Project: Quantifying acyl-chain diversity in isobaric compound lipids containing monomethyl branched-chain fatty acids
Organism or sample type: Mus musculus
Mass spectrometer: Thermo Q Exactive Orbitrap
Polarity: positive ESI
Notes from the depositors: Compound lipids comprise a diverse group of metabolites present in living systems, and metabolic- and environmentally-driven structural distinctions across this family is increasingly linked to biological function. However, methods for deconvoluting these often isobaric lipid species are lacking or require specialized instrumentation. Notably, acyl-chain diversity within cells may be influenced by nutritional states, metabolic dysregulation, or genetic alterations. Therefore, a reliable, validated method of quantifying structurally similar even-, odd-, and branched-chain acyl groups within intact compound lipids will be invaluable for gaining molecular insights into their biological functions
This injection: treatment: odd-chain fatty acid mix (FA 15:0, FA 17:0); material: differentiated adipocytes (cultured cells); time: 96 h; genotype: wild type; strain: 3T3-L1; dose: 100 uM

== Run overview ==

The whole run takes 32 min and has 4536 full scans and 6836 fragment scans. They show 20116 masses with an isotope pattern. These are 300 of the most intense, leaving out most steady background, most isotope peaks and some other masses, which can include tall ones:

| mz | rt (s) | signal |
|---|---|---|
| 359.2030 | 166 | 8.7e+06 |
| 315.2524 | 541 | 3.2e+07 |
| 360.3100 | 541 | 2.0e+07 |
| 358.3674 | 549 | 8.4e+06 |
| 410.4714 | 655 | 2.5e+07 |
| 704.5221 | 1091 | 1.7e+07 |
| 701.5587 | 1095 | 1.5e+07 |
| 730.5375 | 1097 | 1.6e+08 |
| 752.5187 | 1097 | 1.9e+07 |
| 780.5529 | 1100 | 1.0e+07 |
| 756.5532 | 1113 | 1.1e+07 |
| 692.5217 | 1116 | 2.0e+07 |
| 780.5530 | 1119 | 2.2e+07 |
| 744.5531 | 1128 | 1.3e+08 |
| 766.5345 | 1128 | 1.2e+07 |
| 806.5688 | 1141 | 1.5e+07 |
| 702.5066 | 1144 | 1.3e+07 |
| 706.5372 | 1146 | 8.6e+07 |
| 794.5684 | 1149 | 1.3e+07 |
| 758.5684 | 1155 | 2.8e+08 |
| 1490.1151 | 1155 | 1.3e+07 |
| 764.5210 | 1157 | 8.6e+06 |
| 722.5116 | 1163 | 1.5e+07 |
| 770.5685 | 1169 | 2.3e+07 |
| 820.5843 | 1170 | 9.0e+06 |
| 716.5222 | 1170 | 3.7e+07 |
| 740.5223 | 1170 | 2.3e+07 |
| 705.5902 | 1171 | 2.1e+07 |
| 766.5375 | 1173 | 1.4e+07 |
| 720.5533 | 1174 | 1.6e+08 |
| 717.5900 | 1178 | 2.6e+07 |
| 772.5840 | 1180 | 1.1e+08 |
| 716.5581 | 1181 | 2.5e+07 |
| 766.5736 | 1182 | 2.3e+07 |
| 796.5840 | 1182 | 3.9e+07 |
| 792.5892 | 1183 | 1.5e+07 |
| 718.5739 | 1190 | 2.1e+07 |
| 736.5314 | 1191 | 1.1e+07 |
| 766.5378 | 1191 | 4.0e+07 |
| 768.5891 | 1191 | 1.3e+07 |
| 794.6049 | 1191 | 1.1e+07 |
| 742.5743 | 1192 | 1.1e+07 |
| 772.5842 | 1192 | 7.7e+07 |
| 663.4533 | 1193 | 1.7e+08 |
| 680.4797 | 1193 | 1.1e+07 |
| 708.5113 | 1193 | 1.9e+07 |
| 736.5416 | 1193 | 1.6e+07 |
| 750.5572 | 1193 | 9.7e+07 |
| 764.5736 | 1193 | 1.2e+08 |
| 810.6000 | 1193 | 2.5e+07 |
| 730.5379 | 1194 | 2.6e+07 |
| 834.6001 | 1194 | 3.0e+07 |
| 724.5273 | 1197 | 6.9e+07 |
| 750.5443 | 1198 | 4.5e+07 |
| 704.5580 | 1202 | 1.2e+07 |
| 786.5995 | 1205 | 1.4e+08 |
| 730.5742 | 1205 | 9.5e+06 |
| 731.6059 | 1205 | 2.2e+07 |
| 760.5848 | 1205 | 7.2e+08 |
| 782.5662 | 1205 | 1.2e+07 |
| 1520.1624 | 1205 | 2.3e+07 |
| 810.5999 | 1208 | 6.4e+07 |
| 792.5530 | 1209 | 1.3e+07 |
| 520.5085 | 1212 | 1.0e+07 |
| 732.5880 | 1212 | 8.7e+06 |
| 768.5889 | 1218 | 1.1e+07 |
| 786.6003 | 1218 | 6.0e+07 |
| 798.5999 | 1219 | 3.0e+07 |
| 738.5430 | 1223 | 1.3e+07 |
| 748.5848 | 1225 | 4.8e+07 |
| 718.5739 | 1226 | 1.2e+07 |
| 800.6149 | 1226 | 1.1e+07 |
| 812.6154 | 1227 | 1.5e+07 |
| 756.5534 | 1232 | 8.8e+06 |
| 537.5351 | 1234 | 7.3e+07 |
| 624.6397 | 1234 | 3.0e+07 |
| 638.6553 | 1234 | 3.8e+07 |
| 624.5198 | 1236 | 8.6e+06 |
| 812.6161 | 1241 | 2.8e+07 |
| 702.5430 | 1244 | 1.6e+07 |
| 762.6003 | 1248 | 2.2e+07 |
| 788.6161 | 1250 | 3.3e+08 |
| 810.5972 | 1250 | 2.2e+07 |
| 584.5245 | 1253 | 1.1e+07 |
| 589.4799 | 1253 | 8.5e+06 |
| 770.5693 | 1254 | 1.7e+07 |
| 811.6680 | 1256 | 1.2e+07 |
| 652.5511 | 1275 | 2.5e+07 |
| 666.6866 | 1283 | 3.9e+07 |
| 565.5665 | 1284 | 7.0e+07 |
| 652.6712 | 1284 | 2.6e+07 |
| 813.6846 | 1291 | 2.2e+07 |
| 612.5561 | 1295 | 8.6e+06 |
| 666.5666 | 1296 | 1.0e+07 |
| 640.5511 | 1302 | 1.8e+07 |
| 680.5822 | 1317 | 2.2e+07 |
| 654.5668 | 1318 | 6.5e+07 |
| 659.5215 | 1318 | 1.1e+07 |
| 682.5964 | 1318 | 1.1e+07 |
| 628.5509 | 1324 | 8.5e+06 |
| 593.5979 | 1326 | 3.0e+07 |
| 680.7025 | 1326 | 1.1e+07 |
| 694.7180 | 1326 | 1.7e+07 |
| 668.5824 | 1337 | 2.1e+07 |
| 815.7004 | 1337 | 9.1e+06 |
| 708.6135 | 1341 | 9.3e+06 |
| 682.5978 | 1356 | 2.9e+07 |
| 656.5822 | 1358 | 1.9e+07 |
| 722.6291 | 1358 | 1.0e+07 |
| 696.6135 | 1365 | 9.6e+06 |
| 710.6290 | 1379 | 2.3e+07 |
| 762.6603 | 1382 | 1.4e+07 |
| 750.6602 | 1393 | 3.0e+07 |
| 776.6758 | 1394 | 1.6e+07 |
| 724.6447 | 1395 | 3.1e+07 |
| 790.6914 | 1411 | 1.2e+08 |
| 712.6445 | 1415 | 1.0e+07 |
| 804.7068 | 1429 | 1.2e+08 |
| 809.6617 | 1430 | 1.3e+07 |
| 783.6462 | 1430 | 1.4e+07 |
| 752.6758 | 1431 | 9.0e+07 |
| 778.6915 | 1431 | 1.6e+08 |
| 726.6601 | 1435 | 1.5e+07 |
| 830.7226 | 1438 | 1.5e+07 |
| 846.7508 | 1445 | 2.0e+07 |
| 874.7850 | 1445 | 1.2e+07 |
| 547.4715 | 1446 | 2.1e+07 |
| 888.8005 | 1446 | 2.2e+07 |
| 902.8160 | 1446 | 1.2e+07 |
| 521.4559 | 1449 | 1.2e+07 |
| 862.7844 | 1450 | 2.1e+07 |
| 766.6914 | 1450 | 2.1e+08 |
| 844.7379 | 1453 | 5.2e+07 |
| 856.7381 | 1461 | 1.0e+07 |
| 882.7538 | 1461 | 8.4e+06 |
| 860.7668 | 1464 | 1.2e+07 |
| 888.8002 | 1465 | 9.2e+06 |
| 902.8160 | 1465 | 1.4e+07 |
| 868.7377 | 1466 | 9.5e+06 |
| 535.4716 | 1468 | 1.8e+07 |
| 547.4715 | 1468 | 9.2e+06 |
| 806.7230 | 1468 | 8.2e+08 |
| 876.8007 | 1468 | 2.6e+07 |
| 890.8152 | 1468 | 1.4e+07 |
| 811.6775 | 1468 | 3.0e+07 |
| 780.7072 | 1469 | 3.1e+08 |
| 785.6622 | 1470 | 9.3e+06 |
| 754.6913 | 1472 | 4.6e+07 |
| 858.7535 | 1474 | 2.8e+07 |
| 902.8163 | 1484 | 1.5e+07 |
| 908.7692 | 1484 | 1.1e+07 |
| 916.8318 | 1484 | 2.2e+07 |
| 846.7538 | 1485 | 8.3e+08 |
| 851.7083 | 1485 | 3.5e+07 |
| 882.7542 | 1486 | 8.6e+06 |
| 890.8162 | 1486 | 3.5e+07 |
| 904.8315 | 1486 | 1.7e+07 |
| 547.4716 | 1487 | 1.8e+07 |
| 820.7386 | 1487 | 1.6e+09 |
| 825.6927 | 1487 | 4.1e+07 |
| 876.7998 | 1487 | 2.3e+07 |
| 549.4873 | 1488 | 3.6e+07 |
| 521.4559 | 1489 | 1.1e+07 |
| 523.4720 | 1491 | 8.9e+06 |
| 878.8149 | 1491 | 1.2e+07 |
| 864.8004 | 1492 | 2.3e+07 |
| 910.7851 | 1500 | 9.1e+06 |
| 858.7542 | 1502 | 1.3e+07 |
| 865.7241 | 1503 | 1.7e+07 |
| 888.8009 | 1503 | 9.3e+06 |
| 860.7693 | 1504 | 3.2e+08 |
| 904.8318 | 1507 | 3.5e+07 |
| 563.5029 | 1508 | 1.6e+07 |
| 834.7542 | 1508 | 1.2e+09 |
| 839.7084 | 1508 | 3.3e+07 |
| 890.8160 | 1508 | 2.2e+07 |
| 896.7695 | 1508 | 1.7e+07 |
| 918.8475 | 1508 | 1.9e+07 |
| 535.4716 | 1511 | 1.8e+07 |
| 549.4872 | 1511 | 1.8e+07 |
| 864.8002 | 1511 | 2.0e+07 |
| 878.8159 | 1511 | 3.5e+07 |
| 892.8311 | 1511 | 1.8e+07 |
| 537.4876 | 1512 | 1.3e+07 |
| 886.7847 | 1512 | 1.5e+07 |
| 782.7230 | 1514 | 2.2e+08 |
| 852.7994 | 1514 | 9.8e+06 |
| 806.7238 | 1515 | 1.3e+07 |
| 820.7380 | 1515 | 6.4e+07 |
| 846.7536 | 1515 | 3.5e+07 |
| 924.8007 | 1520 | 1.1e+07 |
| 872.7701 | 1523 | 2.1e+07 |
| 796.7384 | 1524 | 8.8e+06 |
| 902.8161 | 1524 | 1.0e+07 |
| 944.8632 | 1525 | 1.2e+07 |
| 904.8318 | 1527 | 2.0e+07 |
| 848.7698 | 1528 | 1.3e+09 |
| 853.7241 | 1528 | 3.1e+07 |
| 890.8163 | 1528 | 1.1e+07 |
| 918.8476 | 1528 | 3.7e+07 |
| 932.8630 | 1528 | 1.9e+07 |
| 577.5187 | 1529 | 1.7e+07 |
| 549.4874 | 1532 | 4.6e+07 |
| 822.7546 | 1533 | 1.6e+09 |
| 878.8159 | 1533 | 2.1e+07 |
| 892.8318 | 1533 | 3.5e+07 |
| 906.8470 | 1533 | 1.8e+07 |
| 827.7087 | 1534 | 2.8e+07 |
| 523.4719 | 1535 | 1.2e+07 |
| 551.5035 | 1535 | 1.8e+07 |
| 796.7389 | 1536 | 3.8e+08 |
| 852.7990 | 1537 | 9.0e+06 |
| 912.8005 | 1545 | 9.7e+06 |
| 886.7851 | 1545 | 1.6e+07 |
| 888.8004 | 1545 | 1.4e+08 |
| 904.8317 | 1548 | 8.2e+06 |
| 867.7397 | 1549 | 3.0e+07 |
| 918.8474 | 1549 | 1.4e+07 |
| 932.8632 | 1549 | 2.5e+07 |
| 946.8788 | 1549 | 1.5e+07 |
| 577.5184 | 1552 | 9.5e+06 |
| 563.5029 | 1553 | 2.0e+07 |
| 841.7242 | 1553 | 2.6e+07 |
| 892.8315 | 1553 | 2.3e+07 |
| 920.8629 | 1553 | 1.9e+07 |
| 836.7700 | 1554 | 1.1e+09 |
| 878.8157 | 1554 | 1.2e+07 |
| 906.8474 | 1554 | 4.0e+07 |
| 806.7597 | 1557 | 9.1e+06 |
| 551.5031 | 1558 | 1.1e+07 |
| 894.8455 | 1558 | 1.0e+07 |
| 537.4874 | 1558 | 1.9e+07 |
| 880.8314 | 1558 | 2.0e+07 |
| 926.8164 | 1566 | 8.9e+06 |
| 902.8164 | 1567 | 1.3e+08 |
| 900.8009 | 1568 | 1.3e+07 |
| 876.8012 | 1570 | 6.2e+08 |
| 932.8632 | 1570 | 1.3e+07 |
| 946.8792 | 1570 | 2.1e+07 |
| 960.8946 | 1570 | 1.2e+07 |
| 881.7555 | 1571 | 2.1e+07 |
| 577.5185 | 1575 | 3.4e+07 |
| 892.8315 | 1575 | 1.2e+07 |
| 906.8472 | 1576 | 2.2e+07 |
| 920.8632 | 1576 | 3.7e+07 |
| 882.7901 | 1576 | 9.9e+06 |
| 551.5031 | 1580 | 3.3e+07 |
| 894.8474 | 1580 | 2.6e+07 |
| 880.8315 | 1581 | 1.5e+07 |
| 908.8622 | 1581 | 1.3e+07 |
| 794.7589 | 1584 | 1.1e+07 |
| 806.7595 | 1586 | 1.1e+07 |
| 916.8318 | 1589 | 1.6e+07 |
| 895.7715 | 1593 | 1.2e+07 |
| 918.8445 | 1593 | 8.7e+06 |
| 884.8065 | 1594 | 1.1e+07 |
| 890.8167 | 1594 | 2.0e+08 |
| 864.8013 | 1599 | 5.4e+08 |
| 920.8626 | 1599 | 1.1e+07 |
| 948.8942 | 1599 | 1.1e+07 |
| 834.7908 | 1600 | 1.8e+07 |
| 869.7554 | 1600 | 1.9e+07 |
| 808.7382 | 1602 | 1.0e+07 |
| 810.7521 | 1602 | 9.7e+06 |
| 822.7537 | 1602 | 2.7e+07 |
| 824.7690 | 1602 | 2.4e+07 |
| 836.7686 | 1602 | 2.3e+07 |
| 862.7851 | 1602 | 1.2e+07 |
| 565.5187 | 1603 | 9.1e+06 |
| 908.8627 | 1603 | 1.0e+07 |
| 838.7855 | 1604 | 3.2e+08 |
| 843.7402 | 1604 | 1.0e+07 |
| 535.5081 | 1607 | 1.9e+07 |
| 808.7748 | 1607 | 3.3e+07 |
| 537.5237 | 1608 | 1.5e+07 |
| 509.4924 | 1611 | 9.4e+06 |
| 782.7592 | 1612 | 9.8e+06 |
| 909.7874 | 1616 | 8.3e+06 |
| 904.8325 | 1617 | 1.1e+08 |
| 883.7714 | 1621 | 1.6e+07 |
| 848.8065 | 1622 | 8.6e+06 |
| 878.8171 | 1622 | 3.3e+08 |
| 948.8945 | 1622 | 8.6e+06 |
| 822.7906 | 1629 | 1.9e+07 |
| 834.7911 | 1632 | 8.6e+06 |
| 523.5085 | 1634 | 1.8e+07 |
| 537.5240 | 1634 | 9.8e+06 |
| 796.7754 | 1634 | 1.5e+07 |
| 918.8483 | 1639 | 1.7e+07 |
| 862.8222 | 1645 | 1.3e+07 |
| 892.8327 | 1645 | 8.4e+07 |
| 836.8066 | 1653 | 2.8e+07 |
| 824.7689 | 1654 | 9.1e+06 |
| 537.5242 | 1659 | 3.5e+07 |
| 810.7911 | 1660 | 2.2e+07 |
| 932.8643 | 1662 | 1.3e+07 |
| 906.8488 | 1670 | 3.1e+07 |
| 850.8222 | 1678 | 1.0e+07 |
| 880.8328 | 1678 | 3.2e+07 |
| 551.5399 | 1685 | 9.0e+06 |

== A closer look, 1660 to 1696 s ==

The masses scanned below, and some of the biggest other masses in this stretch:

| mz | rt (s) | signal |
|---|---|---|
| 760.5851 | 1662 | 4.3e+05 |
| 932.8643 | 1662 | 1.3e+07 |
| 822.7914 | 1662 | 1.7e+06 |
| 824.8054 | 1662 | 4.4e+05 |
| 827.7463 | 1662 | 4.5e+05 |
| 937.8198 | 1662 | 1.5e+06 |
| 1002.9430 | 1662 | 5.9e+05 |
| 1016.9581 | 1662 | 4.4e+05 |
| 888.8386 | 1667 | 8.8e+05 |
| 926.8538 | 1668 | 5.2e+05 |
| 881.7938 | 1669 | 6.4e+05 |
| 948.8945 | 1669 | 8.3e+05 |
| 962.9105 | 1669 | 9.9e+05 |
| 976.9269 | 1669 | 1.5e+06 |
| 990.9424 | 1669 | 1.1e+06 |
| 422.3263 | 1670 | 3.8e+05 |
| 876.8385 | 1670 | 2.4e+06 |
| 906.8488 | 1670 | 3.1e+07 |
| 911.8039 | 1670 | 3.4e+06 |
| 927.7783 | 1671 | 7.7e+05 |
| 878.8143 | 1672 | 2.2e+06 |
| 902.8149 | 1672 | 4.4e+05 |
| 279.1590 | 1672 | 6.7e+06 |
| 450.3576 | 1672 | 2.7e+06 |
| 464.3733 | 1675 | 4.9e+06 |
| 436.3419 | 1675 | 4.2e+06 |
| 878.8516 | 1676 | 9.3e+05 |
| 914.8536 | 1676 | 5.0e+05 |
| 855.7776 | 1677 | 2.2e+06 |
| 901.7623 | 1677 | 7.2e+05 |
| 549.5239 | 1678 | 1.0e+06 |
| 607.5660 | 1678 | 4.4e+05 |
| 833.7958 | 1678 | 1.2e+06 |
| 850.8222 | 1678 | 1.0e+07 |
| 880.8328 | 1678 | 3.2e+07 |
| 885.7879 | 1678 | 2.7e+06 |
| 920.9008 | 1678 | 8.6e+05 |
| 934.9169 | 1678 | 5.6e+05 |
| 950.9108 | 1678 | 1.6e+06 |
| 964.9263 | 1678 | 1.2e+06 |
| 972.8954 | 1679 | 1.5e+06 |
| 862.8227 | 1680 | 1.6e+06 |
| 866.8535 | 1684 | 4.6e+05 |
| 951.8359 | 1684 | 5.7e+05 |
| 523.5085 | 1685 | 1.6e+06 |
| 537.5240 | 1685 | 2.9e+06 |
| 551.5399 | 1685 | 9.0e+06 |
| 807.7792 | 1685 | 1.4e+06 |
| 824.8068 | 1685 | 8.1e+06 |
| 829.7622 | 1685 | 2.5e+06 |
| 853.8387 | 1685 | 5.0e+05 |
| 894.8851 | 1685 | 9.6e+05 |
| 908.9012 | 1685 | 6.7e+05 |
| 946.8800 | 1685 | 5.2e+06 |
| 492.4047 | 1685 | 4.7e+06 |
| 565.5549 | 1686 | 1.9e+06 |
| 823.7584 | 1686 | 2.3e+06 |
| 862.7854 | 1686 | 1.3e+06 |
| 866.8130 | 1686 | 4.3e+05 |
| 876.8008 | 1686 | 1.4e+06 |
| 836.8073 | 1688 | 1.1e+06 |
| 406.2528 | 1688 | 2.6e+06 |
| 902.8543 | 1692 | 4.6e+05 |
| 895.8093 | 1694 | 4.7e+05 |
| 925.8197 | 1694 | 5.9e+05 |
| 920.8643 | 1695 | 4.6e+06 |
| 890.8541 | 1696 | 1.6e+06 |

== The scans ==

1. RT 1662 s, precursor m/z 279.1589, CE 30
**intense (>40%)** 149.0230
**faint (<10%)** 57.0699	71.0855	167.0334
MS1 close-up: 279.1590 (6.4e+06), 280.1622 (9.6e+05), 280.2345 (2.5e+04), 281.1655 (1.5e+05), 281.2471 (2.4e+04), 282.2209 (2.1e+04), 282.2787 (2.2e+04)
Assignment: Tentatively MEHP, CCCCC(CC)COC(=O)c1ccccc1C(=O)O (C16H22O4, [M+H]+). Confidence 0.67. Class: Benzene and substituted derivatives.
Fragment ions: 167.0334 C8H7O4+ | 149.0230 C8H5O3+ | 71.0855 C5H11+ | 57.0699 C4H9+
Candidates for C16H22O4 [M+H]+, with the chance of each: MEHP, CCCCC(CC)COC(=O)c1ccccc1C(=O)O, p=0.67 | Octyl hydrogen phthalate, CCCCCCCCOC(=O)c1ccccc1C(=O)O, p=0.04 | other, p=0.29

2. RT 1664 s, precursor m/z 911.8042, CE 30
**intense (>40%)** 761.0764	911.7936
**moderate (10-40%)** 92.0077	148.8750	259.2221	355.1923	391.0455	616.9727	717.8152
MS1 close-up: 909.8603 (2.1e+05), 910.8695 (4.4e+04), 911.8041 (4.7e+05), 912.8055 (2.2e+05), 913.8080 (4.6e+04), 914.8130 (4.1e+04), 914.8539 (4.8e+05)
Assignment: The ion is C57H108NaO6+. Another ion of the same compound would help confirm this.

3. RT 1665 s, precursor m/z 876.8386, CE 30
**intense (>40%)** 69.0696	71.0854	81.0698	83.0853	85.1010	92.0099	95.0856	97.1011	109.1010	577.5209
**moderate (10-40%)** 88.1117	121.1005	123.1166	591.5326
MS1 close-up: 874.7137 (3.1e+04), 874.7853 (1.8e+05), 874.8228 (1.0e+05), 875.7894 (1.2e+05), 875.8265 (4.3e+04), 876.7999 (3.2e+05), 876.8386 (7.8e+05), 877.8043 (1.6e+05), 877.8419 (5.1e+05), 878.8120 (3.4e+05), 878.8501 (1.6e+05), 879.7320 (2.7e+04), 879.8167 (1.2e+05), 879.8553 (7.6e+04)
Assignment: Tentative composition C56H110NO5+. Confidence 0.59.
Fragment ions: 591.5326 C38H71O4+ | 123.1166 C9H15+ | 121.1005 C9H13+ | 109.1010 C8H13+ | 97.1011 C7H13+ | 95.0856 C7H11+ | 85.1010 C6H13+ | 83.0853 C6H11+ | 81.0698 C6H9+ | 71.0854 C5H11+ | 69.0696 C5H9+

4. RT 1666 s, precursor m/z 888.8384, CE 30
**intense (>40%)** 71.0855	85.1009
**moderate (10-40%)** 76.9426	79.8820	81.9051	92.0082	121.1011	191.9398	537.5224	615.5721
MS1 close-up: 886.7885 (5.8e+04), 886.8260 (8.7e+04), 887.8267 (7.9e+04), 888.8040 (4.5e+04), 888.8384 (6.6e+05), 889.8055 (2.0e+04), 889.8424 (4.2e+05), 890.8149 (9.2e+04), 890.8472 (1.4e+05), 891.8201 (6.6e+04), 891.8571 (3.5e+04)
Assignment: Tentative composition C57H110NO5+.
Fragment ions: 537.5224 C35H69O3+ | 121.1011 C9H13+ | 85.1009 C6H13+ | 71.0855 C5H11+

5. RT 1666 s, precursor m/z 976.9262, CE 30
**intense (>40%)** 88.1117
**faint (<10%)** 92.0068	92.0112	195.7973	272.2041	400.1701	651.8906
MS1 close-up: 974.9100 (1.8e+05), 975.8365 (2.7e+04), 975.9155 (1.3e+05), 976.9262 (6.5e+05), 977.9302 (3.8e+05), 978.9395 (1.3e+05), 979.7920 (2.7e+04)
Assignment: Tentative composition C62H122NO6+. Confidence 0.54.

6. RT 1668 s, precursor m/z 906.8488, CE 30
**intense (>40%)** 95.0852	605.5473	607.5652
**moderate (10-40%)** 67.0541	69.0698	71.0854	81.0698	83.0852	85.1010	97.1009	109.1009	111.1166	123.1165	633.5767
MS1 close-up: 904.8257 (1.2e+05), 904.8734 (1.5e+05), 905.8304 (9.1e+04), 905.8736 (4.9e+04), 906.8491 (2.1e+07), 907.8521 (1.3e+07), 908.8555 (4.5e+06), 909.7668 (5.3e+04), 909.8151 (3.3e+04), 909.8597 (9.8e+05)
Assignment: Elutes with scan 2, and together they fit one molecule, C57H108O6, as [M+Na]+ there and [M+NH4]+ here. Level 3: TG 54:1 | C57H108O6 | [M+NH4]+. Sum composition; the individual chains are not resolved.
Fragment ions: 607.5652 C39H75O4+ | 605.5473 C39H73O4+ | 123.1165 C9H15+ | 111.1166 C8H15+ | 109.1009 C8H13+ | 97.1009 C7H13+ | 95.0852 C7H11+ | 85.1010 C6H13+ | 83.0852 C6H11+ | 81.0698 C6H9+ | 71.0854 C5H11+ | 69.0698 C5H9+ | 67.0541 C5H7+

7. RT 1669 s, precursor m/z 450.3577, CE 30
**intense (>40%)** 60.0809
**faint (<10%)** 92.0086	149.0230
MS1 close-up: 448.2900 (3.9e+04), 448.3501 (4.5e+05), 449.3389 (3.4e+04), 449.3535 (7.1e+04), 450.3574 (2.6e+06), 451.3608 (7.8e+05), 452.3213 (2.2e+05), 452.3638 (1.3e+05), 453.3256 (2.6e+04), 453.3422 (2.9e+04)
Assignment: The ion is C27H48NO4+. A better scan would help confirm this. Confidence 0.95.
Fragment ions: 149.0230 C8H5O3+ | 60.0809 C3H10N+

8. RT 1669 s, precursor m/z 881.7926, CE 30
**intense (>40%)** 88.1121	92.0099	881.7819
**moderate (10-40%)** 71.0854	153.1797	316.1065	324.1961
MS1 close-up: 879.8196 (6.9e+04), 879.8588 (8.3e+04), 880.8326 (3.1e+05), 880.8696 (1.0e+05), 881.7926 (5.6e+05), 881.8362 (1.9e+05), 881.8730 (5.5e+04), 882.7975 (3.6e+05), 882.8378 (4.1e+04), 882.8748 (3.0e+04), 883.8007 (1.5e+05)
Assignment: Tentative composition C56H106NaO5+. Another ion of the same compound would help confirm this.

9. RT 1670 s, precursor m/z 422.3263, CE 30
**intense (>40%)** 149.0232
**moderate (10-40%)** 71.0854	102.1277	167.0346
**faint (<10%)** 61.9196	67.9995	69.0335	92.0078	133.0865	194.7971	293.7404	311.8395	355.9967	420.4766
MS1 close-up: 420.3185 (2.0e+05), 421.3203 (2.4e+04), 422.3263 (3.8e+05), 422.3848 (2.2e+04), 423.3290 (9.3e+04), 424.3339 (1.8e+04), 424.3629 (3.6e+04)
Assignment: By mass alone: 102.1277 C6H16N+, 71.0854 C5H11+, 69.0335 C4H5O+.

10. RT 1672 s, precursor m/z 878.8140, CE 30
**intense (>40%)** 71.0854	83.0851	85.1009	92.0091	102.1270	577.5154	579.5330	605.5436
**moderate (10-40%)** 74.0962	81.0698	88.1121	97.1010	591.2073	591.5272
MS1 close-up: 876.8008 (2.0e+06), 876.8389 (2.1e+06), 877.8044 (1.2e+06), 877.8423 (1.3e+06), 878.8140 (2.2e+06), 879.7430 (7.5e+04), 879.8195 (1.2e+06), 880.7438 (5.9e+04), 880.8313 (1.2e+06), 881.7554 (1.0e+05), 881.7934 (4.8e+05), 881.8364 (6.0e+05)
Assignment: The ion is C55H108NO6+. Confidence 0.93. Class: Glycerolipids.
Fragment ions: 579.5330 C37H71O4+ | 97.1010 C7H13+ | 85.1009 C6H13+ | 83.0851 C6H11+ | 81.0698 C6H9+ | 71.0854 C5H11+

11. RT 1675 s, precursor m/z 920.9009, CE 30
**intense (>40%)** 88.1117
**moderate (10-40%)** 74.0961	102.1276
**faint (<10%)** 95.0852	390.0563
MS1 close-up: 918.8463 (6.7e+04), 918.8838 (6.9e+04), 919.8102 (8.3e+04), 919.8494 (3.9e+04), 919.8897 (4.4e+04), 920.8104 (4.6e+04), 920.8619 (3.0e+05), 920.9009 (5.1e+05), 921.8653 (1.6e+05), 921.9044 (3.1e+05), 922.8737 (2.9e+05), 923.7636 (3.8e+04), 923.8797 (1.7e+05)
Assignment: By mass alone: 102.1276 C6H16N+, 88.1117 C5H14N+, 74.0961 C4H12N+.

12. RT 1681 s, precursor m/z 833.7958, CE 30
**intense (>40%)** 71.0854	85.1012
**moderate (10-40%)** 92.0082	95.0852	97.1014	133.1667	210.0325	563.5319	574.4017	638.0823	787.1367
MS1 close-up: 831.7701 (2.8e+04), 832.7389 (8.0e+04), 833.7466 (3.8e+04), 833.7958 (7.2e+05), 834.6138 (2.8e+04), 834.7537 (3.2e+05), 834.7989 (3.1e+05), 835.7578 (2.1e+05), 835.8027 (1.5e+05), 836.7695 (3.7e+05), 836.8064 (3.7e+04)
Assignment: Tentative composition C54H105O5+.
Fragment ions: 97.1014 C7H13+ | 95.0852 C7H11+ | 85.1012 C6H13+ | 71.0854 C5H11+

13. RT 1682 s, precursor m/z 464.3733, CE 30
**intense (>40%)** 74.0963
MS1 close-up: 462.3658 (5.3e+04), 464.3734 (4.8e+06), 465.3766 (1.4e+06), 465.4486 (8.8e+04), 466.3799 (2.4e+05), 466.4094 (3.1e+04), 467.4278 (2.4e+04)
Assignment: Tentative composition C28H50NO4+. Confidence 0.78.
Fragment ions: 74.0963 C4H12N+

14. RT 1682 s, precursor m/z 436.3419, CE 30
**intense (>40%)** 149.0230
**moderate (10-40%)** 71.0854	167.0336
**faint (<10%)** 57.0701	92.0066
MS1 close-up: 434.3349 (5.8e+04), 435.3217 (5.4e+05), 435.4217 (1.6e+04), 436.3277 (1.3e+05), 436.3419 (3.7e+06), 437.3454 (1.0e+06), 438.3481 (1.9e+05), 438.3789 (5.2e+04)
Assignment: Likely formula C26H42O4 ([M+NH4]+, ion C26H46NO4+). Confidence 0.93. Class: Benzene and substituted derivatives.
Fragment ions: 167.0336 C8H7O4+ | 149.0230 C8H5O3+ | 71.0854 C5H11+ | 57.0701 C4H9+
Candidates for C26H42O4 [M+NH4]+, with the chance of each: Dinonyl phthalate, CCCCCCCCCOC(=O)c1ccccc1C(=O)OCCCCCCCCC, p=0.11 | Octyl decyl phthalate, CCCCCCCCCCOC(=O)c1ccccc1C(=O)OCCCCCCCC, p=0.05 | 1-O-heptyl 2-O-undecyl benzene-1,2-dicarboxylate, CCCCCCCCCCCOC(=O)c1ccccc1C(=O)OCCCCCCC, p=0.04 | bis(2-ethylheptyl) benzene-1,2-dicarboxylate, CCCCCC(CC)COC(=O)c1ccccc1C(=O)OCC(CC)CCCCC, p=0.03 | other, p=0.77

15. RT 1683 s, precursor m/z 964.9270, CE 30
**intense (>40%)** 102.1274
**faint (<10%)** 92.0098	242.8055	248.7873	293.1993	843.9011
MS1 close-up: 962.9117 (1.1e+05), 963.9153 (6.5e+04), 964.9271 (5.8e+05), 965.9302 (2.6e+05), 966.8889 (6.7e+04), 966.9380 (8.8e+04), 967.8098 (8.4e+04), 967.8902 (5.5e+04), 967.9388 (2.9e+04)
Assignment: Tentative composition C61H122NO6+. Confidence 0.74. Class: Glycerolipids.

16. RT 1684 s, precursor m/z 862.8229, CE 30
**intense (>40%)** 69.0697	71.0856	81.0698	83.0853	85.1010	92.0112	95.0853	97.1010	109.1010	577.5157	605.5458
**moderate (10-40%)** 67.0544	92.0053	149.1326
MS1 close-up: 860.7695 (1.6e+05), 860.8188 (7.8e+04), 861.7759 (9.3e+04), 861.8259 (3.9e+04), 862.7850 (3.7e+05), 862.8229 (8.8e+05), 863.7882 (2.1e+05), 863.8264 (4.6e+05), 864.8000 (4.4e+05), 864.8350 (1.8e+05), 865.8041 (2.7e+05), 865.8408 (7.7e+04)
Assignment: Tentative composition C55H108NO5+. A better scan would help confirm this. Confidence 0.86.
Fragment ions: 577.5157 C37H69O4+ | 149.1326 C11H17+ | 109.1010 C8H13+ | 97.1010 C7H13+ | 95.0853 C7H11+ | 85.1010 C6H13+ | 83.0853 C6H11+ | 81.0698 C6H9+ | 71.0856 C5H11+ | 69.0697 C5H9+ | 67.0544 C5H7+

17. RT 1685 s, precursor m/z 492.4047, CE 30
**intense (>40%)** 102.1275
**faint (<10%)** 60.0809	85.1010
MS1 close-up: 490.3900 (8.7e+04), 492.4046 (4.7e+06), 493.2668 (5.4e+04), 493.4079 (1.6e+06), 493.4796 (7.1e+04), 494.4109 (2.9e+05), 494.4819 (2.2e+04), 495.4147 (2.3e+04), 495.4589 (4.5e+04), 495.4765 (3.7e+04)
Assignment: Tentative composition C30H54NO4+. Confidence 0.81.

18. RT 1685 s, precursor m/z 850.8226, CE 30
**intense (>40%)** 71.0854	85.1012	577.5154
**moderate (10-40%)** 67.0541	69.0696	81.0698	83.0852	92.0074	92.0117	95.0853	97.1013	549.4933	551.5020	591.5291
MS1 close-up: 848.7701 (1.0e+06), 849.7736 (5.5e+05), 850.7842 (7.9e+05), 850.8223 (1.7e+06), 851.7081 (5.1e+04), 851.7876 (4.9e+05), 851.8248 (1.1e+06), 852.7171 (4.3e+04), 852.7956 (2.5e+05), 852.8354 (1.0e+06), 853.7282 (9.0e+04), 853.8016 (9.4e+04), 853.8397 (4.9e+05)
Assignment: Likely formula C54H104O5 ([M+NH4]+, ion C54H108NO5+). Confidence 0.86.
Fragment ions: 551.5020 C35H67O4+ | 97.1013 C7H13+ | 95.0853 C7H11+ | 85.1012 C6H13+ | 83.0852 C6H11+ | 81.0698 C6H9+ | 71.0854 C5H11+ | 69.0696 C5H9+ | 67.0541 C5H7+

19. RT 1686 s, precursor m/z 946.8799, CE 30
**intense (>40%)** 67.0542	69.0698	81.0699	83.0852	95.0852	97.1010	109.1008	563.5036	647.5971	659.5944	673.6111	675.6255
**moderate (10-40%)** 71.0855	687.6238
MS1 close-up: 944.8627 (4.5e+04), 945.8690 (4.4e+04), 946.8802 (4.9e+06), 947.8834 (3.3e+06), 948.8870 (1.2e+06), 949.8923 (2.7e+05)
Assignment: Level 3: TG 57:2 | C60H112O6 | [M+NH4]+.
Fragment ions: 675.6255 C44H83O4+ | 673.6111 C44H81O4+ | 659.5944 C43H79O4+ | 647.5971 C42H79O4+ | 563.5036 C36H67O4+ | 109.1008 C8H13+ | 97.1010 C7H13+ | 95.0852 C7H11+ | 83.0852 C6H11+ | 81.0699 C6H9+ | 71.0855 C5H11+ | 69.0698 C5H9+ | 67.0542 C5H7+

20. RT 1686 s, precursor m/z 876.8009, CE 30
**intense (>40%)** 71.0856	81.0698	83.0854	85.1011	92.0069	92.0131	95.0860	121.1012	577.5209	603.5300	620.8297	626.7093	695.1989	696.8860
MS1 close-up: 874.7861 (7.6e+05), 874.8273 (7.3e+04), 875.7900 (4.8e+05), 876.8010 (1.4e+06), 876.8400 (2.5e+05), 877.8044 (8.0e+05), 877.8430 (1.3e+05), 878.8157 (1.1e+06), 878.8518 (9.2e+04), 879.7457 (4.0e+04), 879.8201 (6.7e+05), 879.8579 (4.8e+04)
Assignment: The ion is C55H106NO6+. Confidence 1.00. Class: Glycerolipids.
Fragment ions: 121.1012 C9H13+ | 95.0860 C7H11+ | 85.1011 C6H13+ | 83.0854 C6H11+ | 81.0698 C6H9+ | 71.0856 C5H11+

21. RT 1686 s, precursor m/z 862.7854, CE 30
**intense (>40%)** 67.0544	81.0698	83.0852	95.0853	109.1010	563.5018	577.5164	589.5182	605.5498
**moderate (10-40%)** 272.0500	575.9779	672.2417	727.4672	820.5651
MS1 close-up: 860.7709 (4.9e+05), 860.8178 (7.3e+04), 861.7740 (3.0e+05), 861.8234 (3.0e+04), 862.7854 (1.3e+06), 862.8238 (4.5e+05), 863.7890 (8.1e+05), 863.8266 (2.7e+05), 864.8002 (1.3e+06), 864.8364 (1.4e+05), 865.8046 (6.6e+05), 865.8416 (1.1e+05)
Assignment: The ion is C54H104NO6+. Confidence 1.00. Class: Glycerolipids.
Fragment ions: 605.5498 C39H73O4+ | 589.5182 C38H69O4+ | 577.5164 C37H69O4+ | 563.5018 C36H67O4+ | 109.1010 C8H13+ | 95.0853 C7H11+ | 83.0852 C6H11+ | 81.0698 C6H9+ | 67.0544 C5H7+

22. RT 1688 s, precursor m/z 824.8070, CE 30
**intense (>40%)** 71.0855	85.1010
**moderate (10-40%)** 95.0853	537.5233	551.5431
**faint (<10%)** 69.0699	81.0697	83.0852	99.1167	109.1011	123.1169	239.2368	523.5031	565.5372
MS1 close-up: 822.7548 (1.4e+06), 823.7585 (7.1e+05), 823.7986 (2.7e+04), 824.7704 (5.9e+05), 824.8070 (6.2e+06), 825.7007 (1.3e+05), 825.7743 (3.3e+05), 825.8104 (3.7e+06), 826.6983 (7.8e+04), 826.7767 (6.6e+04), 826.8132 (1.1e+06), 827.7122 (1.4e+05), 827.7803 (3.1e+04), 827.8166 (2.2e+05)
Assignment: Likely formula C52H102O5 ([M+NH4]+, ion C52H106NO5+). Confidence 0.94. Class: Glycerolipids.
Fragment ions: 537.5233 C35H69O3+ | 239.2368 C16H31O+ | 123.1169 C9H15+ | 109.1011 C8H13+ | 99.1167 C7H15+ | 95.0853 C7H11+ | 85.1010 C6H13+ | 83.0852 C6H11+ | 81.0697 C6H9+ | 71.0855 C5H11+ | 69.0699 C5H9+

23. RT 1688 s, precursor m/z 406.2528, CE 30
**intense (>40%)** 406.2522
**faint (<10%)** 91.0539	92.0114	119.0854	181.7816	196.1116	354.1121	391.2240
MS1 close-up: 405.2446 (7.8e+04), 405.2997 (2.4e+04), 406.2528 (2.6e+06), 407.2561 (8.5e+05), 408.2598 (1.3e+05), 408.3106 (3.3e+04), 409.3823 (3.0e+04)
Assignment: Tentatively diAMS, CC(C)(c1ccccc1)c1ccc(Nc2ccc(C(C)(C)c3ccccc3)cc2)cc1 (C30H31N, [M+H]+). Confidence 0.68. Class: Benzene and substituted derivatives.
Fragment ions: 406.2522 C30H32N+ precursor | 196.1116 C14H14N+ | 119.0854 C9H11+ | 91.0539 C7H7+
Candidates for C30H31N [M+H]+, with the chance of each: diAMS, CC(C)(c1ccccc1)c1ccc(Nc2ccc(C(C)(C)c3ccccc3)cc2)cc1, p=0.68 | other, p=0.32

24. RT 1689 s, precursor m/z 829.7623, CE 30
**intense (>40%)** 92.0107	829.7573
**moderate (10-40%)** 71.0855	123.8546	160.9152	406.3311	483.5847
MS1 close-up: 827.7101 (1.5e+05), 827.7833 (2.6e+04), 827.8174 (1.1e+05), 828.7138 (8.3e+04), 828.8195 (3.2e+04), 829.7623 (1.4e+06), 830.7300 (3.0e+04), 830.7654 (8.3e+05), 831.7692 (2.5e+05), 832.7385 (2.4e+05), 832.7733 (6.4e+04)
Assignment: Elutes with scan 22, and the two masses fit one molecule, C52H102O5, as [M+NH4]+ there and [M+Na]+ here. So this ion is probably C52H102NaO5+.
Fragment ions: 829.7573 C52H102NaO5+ precursor | 71.0855 C5H11+

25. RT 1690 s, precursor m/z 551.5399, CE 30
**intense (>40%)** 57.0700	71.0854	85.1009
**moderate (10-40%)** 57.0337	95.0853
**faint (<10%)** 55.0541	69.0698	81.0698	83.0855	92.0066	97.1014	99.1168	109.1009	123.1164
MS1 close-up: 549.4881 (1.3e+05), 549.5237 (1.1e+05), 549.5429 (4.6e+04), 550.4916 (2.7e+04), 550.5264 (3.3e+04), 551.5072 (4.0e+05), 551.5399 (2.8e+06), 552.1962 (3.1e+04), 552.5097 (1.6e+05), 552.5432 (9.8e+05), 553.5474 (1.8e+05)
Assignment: Tentative formulas, best first: C36H71O3+, score 0.88. The first would be C36H70O3 as [M+H]+. Assuming C36H71O3+: assigned product ions: 109.1009 C8H13+, 99.1168 C7H15+, 97.1014 C7H13+, 95.0853 C7H11+, 85.1009 C6H13+, 83.0855 C6H11+, 81.0698 C6H9+, 71.0854 C5H11+, 69.0698 C5H9+, 57.0700 C4H9+, 57.0337 C3H5O+, 55.0541 C4H7+.

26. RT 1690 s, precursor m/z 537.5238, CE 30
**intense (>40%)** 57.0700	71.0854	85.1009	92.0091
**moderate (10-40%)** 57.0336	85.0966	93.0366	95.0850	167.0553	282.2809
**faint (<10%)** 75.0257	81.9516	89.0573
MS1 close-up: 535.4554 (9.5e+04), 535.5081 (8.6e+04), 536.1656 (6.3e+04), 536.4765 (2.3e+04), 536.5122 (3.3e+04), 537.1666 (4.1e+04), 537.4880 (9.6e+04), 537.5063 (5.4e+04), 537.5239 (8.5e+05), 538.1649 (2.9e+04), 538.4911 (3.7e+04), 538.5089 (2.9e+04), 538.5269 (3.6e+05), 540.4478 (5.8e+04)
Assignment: Appears at about the same time as scan 22, which has this ion among its fragments, so it may be a piece formed before the scan. From this scan alone: Tentative formulas, best first: C35H69O3+, score 0.86. The first would be C35H68O3 as [M+H]+. Assuming C35H69O3+: assigned ions: 95.0850 C7H11+, 85.1009 C6H13+, 71.0854 C5H11+, 57.0700 C4H9+, 57.0336 C3H5O+.

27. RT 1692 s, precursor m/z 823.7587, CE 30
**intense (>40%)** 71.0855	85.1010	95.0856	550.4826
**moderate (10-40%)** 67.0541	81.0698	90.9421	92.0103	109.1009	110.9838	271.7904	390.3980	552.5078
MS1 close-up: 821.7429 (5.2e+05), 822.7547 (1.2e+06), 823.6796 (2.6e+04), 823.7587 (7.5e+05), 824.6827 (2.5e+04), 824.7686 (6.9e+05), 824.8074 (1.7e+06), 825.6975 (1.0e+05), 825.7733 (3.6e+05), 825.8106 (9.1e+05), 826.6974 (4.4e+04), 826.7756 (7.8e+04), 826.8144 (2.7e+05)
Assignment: The ion is C51H100NO6+. Confidence 0.97. Class: Glycerolipids. The selected precursor is its M+1 isotope peak.

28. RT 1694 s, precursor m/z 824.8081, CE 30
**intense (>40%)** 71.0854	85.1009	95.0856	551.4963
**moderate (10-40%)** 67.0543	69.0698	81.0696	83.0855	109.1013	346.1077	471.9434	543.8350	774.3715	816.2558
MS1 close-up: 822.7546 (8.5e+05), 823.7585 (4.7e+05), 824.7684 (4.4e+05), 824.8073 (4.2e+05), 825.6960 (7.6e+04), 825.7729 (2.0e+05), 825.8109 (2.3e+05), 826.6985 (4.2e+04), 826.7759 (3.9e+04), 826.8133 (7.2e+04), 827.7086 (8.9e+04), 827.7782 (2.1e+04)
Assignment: Tentative composition C52H106NO5+. The spectrum may be mixed.
Fragment ions: 109.1013 C8H13+ | 95.0856 C7H11+ | 85.1009 C6H13+ | 83.0855 C6H11+ | 81.0696 C6H9+ | 71.0854 C5H11+ | 69.0698 C5H9+ | 67.0543 C5H7+

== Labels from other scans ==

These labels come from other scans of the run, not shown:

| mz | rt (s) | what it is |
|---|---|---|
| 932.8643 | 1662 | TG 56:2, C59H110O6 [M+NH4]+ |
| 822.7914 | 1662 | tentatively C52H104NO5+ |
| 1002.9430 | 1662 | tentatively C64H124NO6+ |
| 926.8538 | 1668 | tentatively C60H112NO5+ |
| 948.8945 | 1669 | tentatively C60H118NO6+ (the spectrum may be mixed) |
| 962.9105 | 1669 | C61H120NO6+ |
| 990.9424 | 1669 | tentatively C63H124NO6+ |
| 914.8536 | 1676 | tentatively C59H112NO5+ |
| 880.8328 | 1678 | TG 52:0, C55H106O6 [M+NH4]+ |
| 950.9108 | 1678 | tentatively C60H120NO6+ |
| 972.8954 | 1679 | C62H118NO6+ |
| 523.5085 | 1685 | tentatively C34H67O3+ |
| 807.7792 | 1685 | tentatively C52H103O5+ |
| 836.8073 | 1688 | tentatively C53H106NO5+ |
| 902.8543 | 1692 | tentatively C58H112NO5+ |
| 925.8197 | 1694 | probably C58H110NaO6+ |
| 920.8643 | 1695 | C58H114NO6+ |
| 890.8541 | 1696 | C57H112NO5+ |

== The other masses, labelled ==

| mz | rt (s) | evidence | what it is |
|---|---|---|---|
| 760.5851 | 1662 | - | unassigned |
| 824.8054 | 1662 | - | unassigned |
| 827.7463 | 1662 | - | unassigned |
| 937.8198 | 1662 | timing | probably [M+Na]+ of the molecule that gives 932.8643 (TG 56:2) |
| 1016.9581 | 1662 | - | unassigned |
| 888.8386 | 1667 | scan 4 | tentatively C57H110NO5+ |
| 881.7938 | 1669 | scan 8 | tentatively C56H106NaO5+ |
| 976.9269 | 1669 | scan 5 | tentatively C62H122NO6+ |
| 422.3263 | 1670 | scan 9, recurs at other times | unassigned (perhaps background, or a peak's tail) |
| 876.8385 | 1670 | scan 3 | tentatively C56H110NO5+ |
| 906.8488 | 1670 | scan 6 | TG 54:1, C57H108O6 [M+NH4]+ |
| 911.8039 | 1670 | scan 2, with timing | probably [M+Na]+ of the molecule that gives 906.8488 (TG 54:1) |
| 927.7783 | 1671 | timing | probably [M+K]+ of the molecule that gives 906.8488 (TG 54:1) |
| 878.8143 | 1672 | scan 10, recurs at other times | C55H108NO6+ (perhaps background, or a peak's tail) |
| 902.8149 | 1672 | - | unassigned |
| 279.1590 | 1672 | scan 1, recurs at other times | tentatively MEHP, C16H22O4 [M+H]+, usually a lab contaminant (perhaps background, or a peak's tail) |
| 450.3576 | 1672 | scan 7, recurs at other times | probably C27H48NO4+ (perhaps background, or a peak's tail) |
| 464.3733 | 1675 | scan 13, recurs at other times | tentatively C28H50NO4+ (perhaps background, or a peak's tail) |
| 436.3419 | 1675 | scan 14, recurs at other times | probably C26H42O4 [M+NH4]+ (perhaps background, or a peak's tail) |
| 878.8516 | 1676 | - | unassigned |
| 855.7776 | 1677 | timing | probably [M+Na]+ of the molecule that gives 850.8222 (C54H104O5) |
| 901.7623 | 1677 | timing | probably [M+K]+ of the molecule that gives 880.8328 (TG 52:0) |
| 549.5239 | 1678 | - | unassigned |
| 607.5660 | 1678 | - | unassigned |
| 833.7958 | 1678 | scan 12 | tentatively C54H105O5+ |
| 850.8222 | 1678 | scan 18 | probably C54H104O5 [M+NH4]+ |
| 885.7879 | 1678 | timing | probably [M+Na]+ of the molecule that gives 880.8328 (TG 52:0) |
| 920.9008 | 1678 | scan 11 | unassigned |
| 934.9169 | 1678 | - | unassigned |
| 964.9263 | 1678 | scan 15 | tentatively C61H122NO6+ |
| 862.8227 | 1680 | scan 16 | tentatively C55H108NO5+ |
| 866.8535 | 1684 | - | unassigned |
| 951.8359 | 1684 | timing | probably [M+Na]+ of the molecule that gives 946.8800 (TG 57:2) |
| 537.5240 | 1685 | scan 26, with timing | probably an in-source fragment of the molecule that gives 824.8068 (C52H102O5) |
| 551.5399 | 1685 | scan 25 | unassigned |
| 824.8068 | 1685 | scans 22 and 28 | probably C52H102O5 [M+NH4]+ |
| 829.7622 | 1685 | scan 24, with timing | probably [M+Na]+ of the molecule that gives 824.8068 (C52H102O5) |
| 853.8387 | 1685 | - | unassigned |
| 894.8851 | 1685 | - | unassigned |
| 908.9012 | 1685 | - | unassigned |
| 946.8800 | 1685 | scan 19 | TG 57:2, C60H112O6 [M+NH4]+ |
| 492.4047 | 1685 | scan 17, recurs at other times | tentatively C30H54NO4+ (perhaps background, or a peak's tail) |
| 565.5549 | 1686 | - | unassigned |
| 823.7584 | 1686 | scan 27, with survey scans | probably an isotope peak of 822.7547 |
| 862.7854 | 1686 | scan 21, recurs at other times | C54H104NO6+ (perhaps background, or a peak's tail) |
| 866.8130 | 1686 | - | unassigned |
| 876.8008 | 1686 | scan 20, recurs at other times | C55H106NO6+ (perhaps background, or a peak's tail) |
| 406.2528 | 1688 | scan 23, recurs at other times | tentatively diAMS, C30H31N [M+H]+, usually a lab contaminant (perhaps background, or a peak's tail) |
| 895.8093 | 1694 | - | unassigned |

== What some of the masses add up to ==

- At 1662 s, 2 masses probably come from one molecule, TG 56:2 (C59H110O6): 932.8643 [M+NH4]+ and 937.8198 [M+Na]+.
- At 1670 s, 3 masses probably come from one molecule, TG 54:1 (C57H108O6): 906.8488 [M+NH4]+, 911.8039 [M+Na]+ and 927.7783 [M+K]+.
- At 1678 s, 3 masses probably come from one molecule, TG 52:0 (C55H106O6): 880.8328 [M+NH4]+, 885.7879 [M+Na]+ and 901.7623 [M+K]+.
- At 1678 s, 2 masses probably come from one molecule, C54H104O5: 850.8222 [M+NH4]+ and 855.7776 [M+Na]+.
- At 1685 s, 2 masses probably come from one molecule, TG 57:2 (C60H112O6): 946.8800 [M+NH4]+ and 951.8359 [M+Na]+.
- At 1685 s, 3 masses probably come from one molecule, C52H102O5: 824.8068 [M+NH4]+, 829.7622 [M+Na]+ and 537.5240 fragment.